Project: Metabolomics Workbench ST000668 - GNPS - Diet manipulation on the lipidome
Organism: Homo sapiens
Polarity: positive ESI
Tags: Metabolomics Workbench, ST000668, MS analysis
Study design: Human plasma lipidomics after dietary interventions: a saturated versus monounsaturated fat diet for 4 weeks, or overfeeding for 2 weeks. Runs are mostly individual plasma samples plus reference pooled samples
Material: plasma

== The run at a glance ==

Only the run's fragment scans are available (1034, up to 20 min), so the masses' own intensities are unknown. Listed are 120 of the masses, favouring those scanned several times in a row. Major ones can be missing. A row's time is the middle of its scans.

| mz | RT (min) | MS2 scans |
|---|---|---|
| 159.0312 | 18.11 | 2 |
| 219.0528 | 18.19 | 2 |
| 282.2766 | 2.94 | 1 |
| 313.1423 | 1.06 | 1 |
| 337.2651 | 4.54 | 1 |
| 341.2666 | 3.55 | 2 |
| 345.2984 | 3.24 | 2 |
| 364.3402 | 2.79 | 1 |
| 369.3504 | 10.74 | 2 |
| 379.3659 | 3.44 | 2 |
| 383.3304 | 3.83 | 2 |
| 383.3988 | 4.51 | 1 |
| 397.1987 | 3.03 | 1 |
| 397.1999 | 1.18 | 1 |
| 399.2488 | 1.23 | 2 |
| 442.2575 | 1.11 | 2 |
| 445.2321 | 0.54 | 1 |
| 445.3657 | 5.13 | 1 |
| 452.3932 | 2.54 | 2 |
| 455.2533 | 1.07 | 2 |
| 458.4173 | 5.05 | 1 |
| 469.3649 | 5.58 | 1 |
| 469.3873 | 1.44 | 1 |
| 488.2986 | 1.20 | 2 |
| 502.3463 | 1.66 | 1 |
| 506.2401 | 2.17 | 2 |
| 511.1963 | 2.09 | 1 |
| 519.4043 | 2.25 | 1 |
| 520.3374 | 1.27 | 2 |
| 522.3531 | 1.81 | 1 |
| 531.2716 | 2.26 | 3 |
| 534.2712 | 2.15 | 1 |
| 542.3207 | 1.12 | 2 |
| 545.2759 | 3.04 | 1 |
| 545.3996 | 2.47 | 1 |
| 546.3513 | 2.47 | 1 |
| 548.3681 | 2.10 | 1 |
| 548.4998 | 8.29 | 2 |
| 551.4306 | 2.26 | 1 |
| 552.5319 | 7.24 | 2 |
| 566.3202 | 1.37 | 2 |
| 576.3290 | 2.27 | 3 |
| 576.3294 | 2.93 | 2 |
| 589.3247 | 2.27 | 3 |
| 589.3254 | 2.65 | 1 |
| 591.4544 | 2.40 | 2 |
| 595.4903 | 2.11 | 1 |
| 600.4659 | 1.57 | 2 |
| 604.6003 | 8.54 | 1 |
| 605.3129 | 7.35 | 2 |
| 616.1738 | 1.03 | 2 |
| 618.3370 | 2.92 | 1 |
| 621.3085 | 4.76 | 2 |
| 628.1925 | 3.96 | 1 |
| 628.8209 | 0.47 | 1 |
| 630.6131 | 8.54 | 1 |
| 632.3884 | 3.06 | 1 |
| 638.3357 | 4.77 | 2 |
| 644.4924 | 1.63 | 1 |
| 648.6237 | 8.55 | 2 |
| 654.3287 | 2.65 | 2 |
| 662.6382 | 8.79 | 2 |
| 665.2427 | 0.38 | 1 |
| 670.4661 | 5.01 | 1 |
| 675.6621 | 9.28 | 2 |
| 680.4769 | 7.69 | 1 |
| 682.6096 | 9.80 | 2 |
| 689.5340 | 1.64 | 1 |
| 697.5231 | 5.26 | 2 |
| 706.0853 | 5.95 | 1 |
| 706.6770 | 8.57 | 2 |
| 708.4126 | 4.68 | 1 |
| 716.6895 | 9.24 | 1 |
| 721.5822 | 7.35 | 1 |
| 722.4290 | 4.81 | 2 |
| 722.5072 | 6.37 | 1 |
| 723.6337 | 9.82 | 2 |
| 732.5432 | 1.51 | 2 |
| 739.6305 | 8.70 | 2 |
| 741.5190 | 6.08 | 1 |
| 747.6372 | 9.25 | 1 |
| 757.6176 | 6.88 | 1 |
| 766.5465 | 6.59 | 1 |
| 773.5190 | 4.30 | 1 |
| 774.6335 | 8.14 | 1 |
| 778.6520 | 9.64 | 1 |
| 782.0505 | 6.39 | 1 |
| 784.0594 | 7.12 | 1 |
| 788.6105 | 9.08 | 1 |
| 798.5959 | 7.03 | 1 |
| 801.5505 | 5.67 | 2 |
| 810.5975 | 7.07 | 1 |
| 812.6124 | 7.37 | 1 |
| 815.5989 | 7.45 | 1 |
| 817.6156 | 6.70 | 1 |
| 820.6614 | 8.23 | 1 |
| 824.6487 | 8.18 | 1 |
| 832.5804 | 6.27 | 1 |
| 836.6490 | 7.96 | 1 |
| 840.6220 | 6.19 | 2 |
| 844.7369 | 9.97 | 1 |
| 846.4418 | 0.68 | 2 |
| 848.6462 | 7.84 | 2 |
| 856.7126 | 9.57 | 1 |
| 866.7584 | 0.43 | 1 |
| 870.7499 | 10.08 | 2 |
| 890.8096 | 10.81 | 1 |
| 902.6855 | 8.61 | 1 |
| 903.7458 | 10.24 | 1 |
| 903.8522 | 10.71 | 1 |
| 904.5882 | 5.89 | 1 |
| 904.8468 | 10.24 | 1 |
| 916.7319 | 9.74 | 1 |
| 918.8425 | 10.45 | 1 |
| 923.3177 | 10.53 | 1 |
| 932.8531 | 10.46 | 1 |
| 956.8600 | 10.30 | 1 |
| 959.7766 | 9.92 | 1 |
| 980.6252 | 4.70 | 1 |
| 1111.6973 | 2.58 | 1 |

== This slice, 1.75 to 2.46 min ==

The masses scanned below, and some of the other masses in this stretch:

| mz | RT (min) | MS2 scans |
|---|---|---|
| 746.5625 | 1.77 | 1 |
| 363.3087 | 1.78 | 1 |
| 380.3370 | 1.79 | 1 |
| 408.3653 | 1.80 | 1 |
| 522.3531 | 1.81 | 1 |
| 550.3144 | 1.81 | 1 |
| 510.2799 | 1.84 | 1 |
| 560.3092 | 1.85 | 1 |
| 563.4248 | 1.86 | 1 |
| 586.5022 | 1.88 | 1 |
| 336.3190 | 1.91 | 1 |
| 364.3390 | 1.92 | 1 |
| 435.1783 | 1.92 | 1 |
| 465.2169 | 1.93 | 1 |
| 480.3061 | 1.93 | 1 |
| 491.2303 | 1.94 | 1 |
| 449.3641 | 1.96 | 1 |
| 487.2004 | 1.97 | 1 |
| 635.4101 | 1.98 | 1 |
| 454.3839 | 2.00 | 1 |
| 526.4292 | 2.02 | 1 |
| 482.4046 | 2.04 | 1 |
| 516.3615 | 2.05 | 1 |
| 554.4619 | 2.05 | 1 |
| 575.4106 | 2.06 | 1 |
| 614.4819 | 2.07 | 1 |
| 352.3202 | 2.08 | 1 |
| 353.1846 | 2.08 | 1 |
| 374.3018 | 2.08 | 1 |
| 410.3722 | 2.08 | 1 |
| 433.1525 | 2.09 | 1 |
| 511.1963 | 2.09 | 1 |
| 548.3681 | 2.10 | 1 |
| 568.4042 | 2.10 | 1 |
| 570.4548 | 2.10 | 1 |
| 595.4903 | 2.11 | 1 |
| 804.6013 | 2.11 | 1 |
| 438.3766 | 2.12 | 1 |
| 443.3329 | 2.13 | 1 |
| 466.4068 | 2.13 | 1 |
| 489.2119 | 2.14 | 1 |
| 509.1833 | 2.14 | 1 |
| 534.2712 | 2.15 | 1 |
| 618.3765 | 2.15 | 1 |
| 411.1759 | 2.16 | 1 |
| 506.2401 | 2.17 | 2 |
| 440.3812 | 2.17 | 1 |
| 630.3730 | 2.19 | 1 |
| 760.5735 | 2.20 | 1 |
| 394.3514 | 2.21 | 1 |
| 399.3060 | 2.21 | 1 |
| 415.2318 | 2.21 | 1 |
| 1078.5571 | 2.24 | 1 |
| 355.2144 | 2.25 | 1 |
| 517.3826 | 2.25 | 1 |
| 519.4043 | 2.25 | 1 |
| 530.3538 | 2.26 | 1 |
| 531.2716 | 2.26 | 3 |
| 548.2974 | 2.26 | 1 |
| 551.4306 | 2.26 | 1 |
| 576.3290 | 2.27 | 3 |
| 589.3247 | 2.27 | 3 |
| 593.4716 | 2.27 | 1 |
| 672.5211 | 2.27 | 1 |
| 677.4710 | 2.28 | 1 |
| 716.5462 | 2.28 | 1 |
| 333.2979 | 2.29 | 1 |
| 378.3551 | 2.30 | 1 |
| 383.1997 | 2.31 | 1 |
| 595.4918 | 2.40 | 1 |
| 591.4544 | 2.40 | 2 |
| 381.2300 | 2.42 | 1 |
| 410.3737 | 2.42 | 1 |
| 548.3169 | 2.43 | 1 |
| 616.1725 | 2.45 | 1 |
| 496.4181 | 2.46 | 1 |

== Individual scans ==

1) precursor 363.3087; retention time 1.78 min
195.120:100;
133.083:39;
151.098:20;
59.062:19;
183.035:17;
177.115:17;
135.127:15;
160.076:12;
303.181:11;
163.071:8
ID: Ion formula C20H43O5+; adduct and structure open. Some main peaks are unassigned, so the spectrum may be mixed.

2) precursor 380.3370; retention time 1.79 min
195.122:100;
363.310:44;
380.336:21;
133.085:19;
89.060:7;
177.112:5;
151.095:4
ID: Likely 3,6,9,12-Tetraoxatetracosan-1-ol, CCCCCCCCCCCCOCCOCCOCCOCCO or a close isomer (C20H42O5, [M+NH4]+).
Peaks:
- 195.122 C8H19O5+
- 363.310 C20H43O5+ loss of NH3
- 380.336 C20H46NO5+ precursor

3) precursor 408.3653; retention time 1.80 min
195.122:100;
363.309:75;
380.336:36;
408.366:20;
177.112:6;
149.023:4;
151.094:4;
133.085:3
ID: Best ion formula, uncertain: C22H50NO5+.
Peaks:
- 195.122 C8H19O5+
- 363.309 C20H43O5+ loss of C2H7N
- 408.366 C22H50NO5+ precursor
Chance of each structure for C22H46O5 [M+NH4]+:
- 0.43 2-[2-[2-(2-tetradecoxyethoxy)ethoxy]ethoxy]ethanol, CCCCCCCCCCCCCCOCCOCCOCCOCCO
- 0.57 something else

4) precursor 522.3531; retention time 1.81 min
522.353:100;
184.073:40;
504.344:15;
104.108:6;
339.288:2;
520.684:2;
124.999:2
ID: [M+H]+ of LPC 18:1, C26H52NO7P (rule-based lipid annotation).
Peaks:
- 104.108 C5H14NO+
- 124.999 C2H6O4P+
- 184.073 C5H15NO4P+
- 339.288 C21H39O3+
- 504.344 C26H51NO6P+ loss of H2O
- 522.353 C26H53NO7P+ precursor

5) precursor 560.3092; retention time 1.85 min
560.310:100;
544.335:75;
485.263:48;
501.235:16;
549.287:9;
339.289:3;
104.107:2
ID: Comes out with scan 4, and together they fit one molecule, C26H52NO7P, as [M+H]+ there and [M+K]+ here. That would make the ion C26H52KNO7P+.

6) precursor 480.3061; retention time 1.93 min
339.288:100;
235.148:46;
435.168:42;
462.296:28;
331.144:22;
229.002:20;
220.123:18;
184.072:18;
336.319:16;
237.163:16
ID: Ion formula C23H47NO7P+; adduct and structure open.
Peaks:
- 184.072 C5H15NO4P+
- 235.148 C18H19+
- 237.163 C18H21+
- 339.288 C21H39O3+
- 462.296 C23H45NO6P+ loss of H2O

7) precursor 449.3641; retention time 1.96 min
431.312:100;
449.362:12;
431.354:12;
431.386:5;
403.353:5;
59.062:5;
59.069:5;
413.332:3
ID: Best ion formula, uncertain: C28H49O4+. A better scan would help confirm this. Some main peaks are unassigned, so the spectrum may be mixed.

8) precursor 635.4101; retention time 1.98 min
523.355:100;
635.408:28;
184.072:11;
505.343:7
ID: Best ion formula, uncertain: C31H64KO10+. Another ion of the same compound would help confirm this. Some main peaks are unassigned, so the spectrum may be mixed.

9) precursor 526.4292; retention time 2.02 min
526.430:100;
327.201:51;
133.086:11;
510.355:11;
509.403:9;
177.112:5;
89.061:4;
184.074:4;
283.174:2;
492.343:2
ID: Ion C27H60NO8+, likely [M+NH4]+ of C27H56O8; structure open.
Peaks:
- 327.201 C14H31O8+
- 509.403 C27H57O8+ loss of NH3
- 526.430 C27H60NO8+ precursor

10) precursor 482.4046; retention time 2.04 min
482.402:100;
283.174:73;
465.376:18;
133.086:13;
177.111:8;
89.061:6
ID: Ion C25H56NO7+, likely [M+NH4]+ of C25H52O7; structure open.
Peaks:
- 283.174 C12H27O7+
- 465.376 C25H53O7+ loss of NH3
- 482.402 C25H56NO7+ precursor
Chance of each structure for C25H52O7 [M+NH4]+:
- 0.22 CCCCCCCCCCCCCOCCOCCOCCOCCOCCOCCO
- 0.10 CCCCCCCCCCCC(C)OCCOCCOCCOCCOCCOCCO (in silico)
- 0.68 something else

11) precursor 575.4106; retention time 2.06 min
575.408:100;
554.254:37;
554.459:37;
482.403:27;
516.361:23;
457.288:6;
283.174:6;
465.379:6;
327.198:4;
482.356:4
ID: Ion formula C29H60NaO9+; adduct and structure open. Another ion of the same compound would help confirm this.

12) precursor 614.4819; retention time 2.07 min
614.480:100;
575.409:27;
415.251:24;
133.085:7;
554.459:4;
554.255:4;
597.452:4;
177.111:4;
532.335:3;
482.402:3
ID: Ion C31H68NO10+, likely [M+NH4]+ of C31H64O10; structure open.
Peaks:
- 133.085 C6H13O3+
- 177.111 C8H17O4+
- 415.251 C18H39O10+
- 597.452 C31H65O10+ loss of NH3
- 614.480 C31H68NO10+ precursor
Chance of each structure for C31H64O10 [M+NH4]+:
- 0.07 CCCCCCCCCCCC(C)OCCOCCOCCOCCOCCOCCOCCOCCOCCO (in silico)
- 0.06 CCCCCCCCCCCCCOCCOCCOCCOCCOCCOCCOCCOCCOCCO
- 0.03 CCCCCCCC(CCCCC)OCCOCCOCCOCCOCCOCCOCCOCCOCCO
- 0.03 CC(C)CCCCCCCCCCOCCOCCOCCOCCOCCOCCOCCOCCOCCO
- 0.81 something else

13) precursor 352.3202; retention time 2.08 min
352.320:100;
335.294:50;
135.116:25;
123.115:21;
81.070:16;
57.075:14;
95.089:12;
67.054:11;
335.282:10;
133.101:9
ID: Ion formula C22H42NO2+; adduct and structure open.
Peaks:
- 67.054 C5H7+
- 81.070 C6H9+
- 123.115 C9H15+
- 133.101 C10H13+
- 135.116 C10H15+
- 335.294 C22H39O2+ loss of NH3
- 352.320 C22H42NO2+ precursor

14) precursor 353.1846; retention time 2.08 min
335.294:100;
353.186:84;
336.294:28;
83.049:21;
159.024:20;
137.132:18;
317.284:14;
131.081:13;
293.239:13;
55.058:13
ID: Best ion formula, uncertain: C21H25N2O3+. A better scan would help confirm this.

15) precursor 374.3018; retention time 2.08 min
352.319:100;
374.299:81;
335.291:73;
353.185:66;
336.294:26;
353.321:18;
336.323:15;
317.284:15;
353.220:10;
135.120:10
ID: Ion formula C22H41NNaO2+; adduct and structure open. Another ion of the same compound would help confirm this. Some main peaks are unassigned, so the spectrum may be mixed.

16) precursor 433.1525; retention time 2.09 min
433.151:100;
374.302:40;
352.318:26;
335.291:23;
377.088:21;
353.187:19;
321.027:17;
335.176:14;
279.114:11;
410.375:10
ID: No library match. No formula scored well. Mass differences fit HPO3 to 353.187, H3PO4 to 335.176.

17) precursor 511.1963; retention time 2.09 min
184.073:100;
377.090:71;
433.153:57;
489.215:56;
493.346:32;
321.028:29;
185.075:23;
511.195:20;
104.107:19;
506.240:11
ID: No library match. No formula scored well. Mass differences fit C6H6 to 433.153. By mass alone: 104.107 C5H14NO+. Commonly read as 104.107 (choline), though other structures fit.

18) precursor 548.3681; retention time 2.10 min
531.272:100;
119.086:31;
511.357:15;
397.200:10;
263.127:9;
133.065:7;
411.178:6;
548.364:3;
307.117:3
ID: Ion formula C28H55NO7P+; adduct and structure open. Some main peaks are unassigned, so the spectrum may be mixed.

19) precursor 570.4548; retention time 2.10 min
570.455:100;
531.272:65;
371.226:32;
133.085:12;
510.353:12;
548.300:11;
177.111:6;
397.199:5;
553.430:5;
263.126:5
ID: Ion C29H64NO9+, likely [M+NH4]+ of C29H60O9; structure open.

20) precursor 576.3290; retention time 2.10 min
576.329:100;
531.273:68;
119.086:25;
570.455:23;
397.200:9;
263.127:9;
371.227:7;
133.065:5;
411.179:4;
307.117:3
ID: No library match. No formula scored well. Mass differences fit C2H7N to 531.273. By mass alone: 119.086 C9H11+.

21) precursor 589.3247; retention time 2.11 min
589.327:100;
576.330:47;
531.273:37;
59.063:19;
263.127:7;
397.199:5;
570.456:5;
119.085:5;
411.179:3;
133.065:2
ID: Best ion formula, uncertain: C35H45N2O6+. Another ion of the same compound would help confirm this.

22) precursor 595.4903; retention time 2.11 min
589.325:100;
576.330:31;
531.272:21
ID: Best ion formula, uncertain: C36H67O6+. Another ion of the same compound would help confirm this. Some main peaks are unassigned, so the spectrum may be mixed.

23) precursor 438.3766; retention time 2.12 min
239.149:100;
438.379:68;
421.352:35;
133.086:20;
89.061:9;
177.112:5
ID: Ion C23H52NO6+, likely [M+NH4]+ of C23H48O6; structure open.
Peaks:
- 239.149 C10H23O6+
- 421.352 C23H49O6+ loss of NH3
- 438.379 C23H52NO6+ precursor
Chance of each structure for C23H48O6 [M+NH4]+:
- 0.20 2-[2-[2-[2-(2-tridecoxyethoxy)ethoxy]ethoxy]ethoxy]ethanol, CCCCCCCCCCCCCOCCOCCOCCOCCOCCO
- 0.08 CCCCCCCCCCCC(C)OCCOCCOCCOCCOCCO (in silico)
- 0.03 CC(C)CC(C)CCCC(C)CCOCCOCCOCCOCCOCCO
- 0.69 something else

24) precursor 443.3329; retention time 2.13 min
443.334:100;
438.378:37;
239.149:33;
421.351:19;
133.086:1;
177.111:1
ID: Appears at about the same time as scan 23, and the two masses fit one molecule, C23H48O6, as [M+NH4]+ there and [M+Na]+ here. So this ion is probably C23H48NaO6+.

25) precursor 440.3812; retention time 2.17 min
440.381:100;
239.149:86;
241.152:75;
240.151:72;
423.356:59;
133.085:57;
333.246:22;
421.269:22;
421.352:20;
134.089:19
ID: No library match. No formula scored well. Mass differences fit NH3 to 423.356.

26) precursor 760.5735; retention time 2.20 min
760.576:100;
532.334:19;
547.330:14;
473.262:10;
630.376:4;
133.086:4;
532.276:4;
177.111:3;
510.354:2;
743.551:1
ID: Best ion formula, uncertain: C38H82NO13+. This spectrum alone may not be enough to confirm it.
Peaks:
- 133.086 C6H13O3+
- 177.111 C8H17O4+
- 532.334 C23H50NO12+
- 547.330 C24H51O13+
- 743.551 C38H79O13+ loss of NH3
- 760.576 C38H82NO13+ precursor

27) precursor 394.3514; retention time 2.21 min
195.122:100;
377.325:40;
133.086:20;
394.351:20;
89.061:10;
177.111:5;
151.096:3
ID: Ion C21H48NO5+, likely [M+NH4]+ of C21H44O5; structure open.
Peaks:
- 195.122 C8H19O5+
- 377.325 C21H45O5+ loss of NH3
- 394.351 C21H48NO5+ precursor
Chance of each structure for C21H44O5 [M+NH4]+:
- 0.26 2-[2-[2-(2-tridecoxyethoxy)ethoxy]ethoxy]ethanol, CCCCCCCCCCCCCOCCOCCOCCOCCO
- 0.03 2-[2-[2-[2-(11-methyldodecoxy)ethoxy]ethoxy]ethoxy]ethanol, CC(C)CCCCCCCCCCOCCOCCOCCOCCO
- 0.71 something else

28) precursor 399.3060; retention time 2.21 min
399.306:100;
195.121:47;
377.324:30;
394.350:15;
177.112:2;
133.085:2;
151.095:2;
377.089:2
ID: Appears at about the same time as scan 27, and together they fit one molecule, C21H44O5, as [M+NH4]+ there and [M+Na]+ here. So this ion is probably C21H44NaO5+.
Peaks:
- 195.121 C8H19O5+
- 399.306 C21H44NaO5+ precursor

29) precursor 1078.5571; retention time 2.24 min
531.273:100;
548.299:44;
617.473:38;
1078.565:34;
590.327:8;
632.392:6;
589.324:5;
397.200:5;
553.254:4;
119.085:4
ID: Best ion formula, uncertain: C66H80NO12+. Another ion of the same compound would help confirm this. Some main peaks are unassigned, so the spectrum may be mixed.

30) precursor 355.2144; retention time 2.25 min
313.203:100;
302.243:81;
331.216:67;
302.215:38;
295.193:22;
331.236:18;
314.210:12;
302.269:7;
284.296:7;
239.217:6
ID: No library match. No formula scored well. Mass differences fit C2H2O to 313.203, C2H4O2 to 295.193.

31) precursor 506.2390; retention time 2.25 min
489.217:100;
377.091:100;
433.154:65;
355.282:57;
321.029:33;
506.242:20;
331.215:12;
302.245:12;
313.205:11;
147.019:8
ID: Ion C23H42NO7P2+, likely [M+NH4]+ of C23H38O7P2; structure open.
Peaks:
- 147.019 C5H8O3P+
- 321.029 C11H15O7P2+
- 355.282 C21H39O4+
- 377.091 C15H23O7P2+
- 433.154 C19H31O7P2+ loss of C4H11N
- 489.217 C23H39O7P2+ loss of NH3
- 506.242 C23H42NO7P2+ precursor
Chance of each structure for C23H38O7P2 [M+NH4]+:
- 0.18 CC(C)(C)c1cc(C(C)(C)C)c(OP2OCC3(CO2)COP(=O)(O)OC3)c(C(C)(C)C)c1 (in silico)
- 0.82 something else

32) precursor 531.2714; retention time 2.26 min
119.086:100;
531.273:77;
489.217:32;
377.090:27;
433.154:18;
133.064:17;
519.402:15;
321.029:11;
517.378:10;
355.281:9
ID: Best ion formula, uncertain: C33H39O6+. Another ion of the same compound would help confirm this.
Peaks:
- 119.086 C9H11+
- 133.064 C9H9O+
- 531.273 C33H39O6+ precursor

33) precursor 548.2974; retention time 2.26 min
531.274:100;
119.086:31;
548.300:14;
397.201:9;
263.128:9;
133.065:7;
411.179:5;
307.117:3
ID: Ion C33H42NO6+, likely [M+NH4]+ of C33H38O6; structure open.
Peaks:
- 119.086 C9H11+
- 133.065 C9H9O+
- 263.128 C15H19O4+
- 397.201 C24H29O5+
- 411.179 C24H27O6+
- 531.274 C33H39O6+ loss of NH3
- 548.300 C33H42NO6+ precursor

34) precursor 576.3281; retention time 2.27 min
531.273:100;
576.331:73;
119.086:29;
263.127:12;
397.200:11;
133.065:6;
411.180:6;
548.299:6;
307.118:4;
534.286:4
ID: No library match. Candidate ion formulas, none certain: C35H46NO6+ 0.13. Mass differences fit C2H7N to 531.273. By mass alone: 119.086 C9H11+.

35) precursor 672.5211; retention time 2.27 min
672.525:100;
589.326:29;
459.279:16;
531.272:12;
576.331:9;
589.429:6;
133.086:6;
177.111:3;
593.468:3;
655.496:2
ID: Best ion formula, uncertain: C34H74NO11+.

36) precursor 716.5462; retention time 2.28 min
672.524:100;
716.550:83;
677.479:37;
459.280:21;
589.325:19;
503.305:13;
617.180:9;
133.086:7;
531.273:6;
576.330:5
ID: Best ion formula, uncertain: C36H78NO12+.

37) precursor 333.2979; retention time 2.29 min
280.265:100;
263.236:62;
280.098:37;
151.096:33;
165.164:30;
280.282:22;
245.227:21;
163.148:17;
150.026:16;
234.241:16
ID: Best ion formula, uncertain: C19H41O4+. Another ion of the same compound would help confirm this. Some main peaks are unassigned, so the spectrum may be mixed.

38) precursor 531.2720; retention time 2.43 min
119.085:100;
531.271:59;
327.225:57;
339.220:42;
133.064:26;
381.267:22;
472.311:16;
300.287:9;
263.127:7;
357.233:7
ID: Elutes with scan 33, and together they fit one molecule, C33H38O6, as [M+NH4]+ there and [M+H]+ here. From this scan alone: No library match. Candidate ion formulas, none certain: C25H43N2O8S+ 0.09. By mass alone: 119.085 C9H11+.

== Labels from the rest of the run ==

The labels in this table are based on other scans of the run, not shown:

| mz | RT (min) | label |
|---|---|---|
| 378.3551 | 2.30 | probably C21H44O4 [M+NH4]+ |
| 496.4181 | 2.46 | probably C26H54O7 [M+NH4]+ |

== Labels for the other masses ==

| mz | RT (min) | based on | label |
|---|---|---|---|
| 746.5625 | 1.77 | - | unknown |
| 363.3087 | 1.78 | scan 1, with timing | probably [M+H]+ of the molecule that gives 380.3370 (likely 3,6,9,12-Tetraoxatetracosan-1-ol or an isomer), usually a lab contaminant |
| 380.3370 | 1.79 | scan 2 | likely 3,6,9,12-Tetraoxatetracosan-1-ol or an isomer, C20H42O5 [M+NH4]+, usually a lab contaminant |
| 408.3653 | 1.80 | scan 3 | tentatively C22H50NO5+ |
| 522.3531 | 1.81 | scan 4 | LPC 18:1, C26H52NO7P [M+H]+ |
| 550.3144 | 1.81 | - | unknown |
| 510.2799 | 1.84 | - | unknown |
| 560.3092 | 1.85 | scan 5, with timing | probably [M+K]+ of the molecule that gives 522.3531 (LPC 18:1) |
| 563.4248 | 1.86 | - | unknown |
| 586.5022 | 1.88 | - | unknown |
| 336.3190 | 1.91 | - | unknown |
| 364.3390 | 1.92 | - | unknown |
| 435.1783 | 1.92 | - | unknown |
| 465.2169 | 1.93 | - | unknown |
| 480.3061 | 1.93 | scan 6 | C23H47NO7P+ |
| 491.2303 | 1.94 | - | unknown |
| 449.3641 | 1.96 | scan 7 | tentatively C28H49O4+ (the spectrum may be mixed) |
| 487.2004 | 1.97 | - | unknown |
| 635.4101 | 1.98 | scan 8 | tentatively C31H64KO10+ (the spectrum may be mixed) |
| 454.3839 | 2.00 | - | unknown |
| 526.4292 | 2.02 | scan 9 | probably C27H56O8 [M+NH4]+, in a PEG-type series, so probably a contaminant |
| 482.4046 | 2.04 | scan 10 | probably C25H52O7 [M+NH4]+, in a PEG-type series, so probably a contaminant |
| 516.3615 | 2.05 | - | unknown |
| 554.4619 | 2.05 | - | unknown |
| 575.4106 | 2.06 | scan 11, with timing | probably [M+Na]+ of the molecule that gives 570.4548 (C29H60O9), in a PEG-type series, so probably a contaminant |
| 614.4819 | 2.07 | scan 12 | probably C31H64O10 [M+NH4]+, in a PEG-type series, so probably a contaminant |
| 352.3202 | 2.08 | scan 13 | C22H42NO2+ |
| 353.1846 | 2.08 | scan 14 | tentatively C21H25N2O3+ |
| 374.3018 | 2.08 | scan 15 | probably C22H41NNaO2+ (the spectrum may be mixed) |
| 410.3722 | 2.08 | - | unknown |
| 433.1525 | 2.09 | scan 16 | unknown |
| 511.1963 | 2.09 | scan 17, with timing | probably [M+Na]+ of the molecule that gives 506.2401 (C23H38O7P2) |
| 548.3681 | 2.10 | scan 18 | probably C28H55NO7P+ (the spectrum may be mixed) |
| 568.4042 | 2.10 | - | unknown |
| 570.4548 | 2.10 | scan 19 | probably C29H60O9 [M+NH4]+, in a PEG-type series, so probably a contaminant |
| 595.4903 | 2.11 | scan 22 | tentatively C36H67O6+ (the spectrum may be mixed) |
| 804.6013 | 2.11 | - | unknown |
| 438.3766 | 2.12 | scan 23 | probably C23H48O6 [M+NH4]+, in a PEG-type series, so probably a contaminant |
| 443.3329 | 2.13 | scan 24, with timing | probably [M+Na]+ of the molecule that gives 438.3766 (C23H48O6), in a PEG-type series, so probably a contaminant |
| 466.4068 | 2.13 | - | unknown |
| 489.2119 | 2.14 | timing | probably [M+H]+ of the molecule that gives 506.2401 (C23H38O7P2) |
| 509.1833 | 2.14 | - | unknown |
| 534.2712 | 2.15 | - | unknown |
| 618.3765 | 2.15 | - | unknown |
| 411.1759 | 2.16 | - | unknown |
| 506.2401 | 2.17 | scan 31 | probably C23H38O7P2 [M+NH4]+ |
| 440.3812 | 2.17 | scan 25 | unknown |
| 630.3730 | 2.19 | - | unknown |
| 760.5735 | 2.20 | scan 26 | tentatively C38H82NO13+ |
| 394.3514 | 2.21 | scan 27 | probably C21H44O5 [M+NH4]+, in a PEG-type series, so probably a contaminant |
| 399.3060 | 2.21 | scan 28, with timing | probably [M+Na]+ of the molecule that gives 394.3514 (C21H44O5), in a PEG-type series, so probably a contaminant |
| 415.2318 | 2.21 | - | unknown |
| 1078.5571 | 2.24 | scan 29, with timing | probably [2M+NH4]+ of the molecule that gives 548.2974 (C33H38O6) |
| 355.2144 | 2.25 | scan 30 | unknown |
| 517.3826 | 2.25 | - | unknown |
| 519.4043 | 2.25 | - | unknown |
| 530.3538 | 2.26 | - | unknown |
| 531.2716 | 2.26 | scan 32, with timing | probably [M+H]+ of the molecule that gives 548.2974 (C33H38O6) |
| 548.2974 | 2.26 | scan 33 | probably C33H38O6 [M+NH4]+ |
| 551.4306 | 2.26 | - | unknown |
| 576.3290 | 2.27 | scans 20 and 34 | unknown |
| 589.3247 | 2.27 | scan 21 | tentatively C35H45N2O6+ |
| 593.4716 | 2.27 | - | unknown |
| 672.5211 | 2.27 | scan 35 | tentatively C34H74NO11+ |
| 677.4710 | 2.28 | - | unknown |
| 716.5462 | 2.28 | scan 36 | tentatively C36H78NO12+ |
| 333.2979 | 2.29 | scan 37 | tentatively C19H41O4+ (the spectrum may be mixed) |
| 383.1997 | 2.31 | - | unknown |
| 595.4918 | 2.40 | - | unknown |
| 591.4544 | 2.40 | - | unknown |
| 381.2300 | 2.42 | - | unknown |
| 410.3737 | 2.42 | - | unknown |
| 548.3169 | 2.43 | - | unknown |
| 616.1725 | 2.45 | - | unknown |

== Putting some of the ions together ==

- At 1.79 min, 2 masses probably come from one molecule, likely 3,6,9,12-Tetraoxatetracosan-1-ol or an isomer (C20H42O5), usually a lab contaminant: 380.3370 [M+NH4]+ and 363.3087 [M+H]+.
- At 1.81 min, 2 masses probably come from one molecule, LPC 18:1 (C26H52NO7P): 522.3531 [M+H]+ and 560.3092 [M+K]+.
- At 2.10 min, 2 masses probably come from one molecule, C29H60O9, in a PEG-type series, so probably a contaminant: 570.4548 [M+NH4]+ and 575.4106 [M+Na]+.
- At 2.12 min, 2 masses probably come from one molecule, C23H48O6, in a PEG-type series, so probably a contaminant: 438.3766 [M+NH4]+ and 443.3329 [M+Na]+.
- At 2.17 min, 3 masses probably come from one molecule, C23H38O7P2: 506.2401 [M+NH4]+, 489.2119 [M+H]+ and 511.1963 [M+Na]+.
- At 2.21 min, 2 masses probably come from one molecule, C21H44O5, in a PEG-type series, so probably a contaminant: 394.3514 [M+NH4]+ and 399.3060 [M+Na]+.
- At 2.26 min, 3 masses probably come from one molecule, C33H38O6: 548.2974 [M+NH4]+, 531.2716 [M+H]+ and 1078.5571 [2M+NH4]+.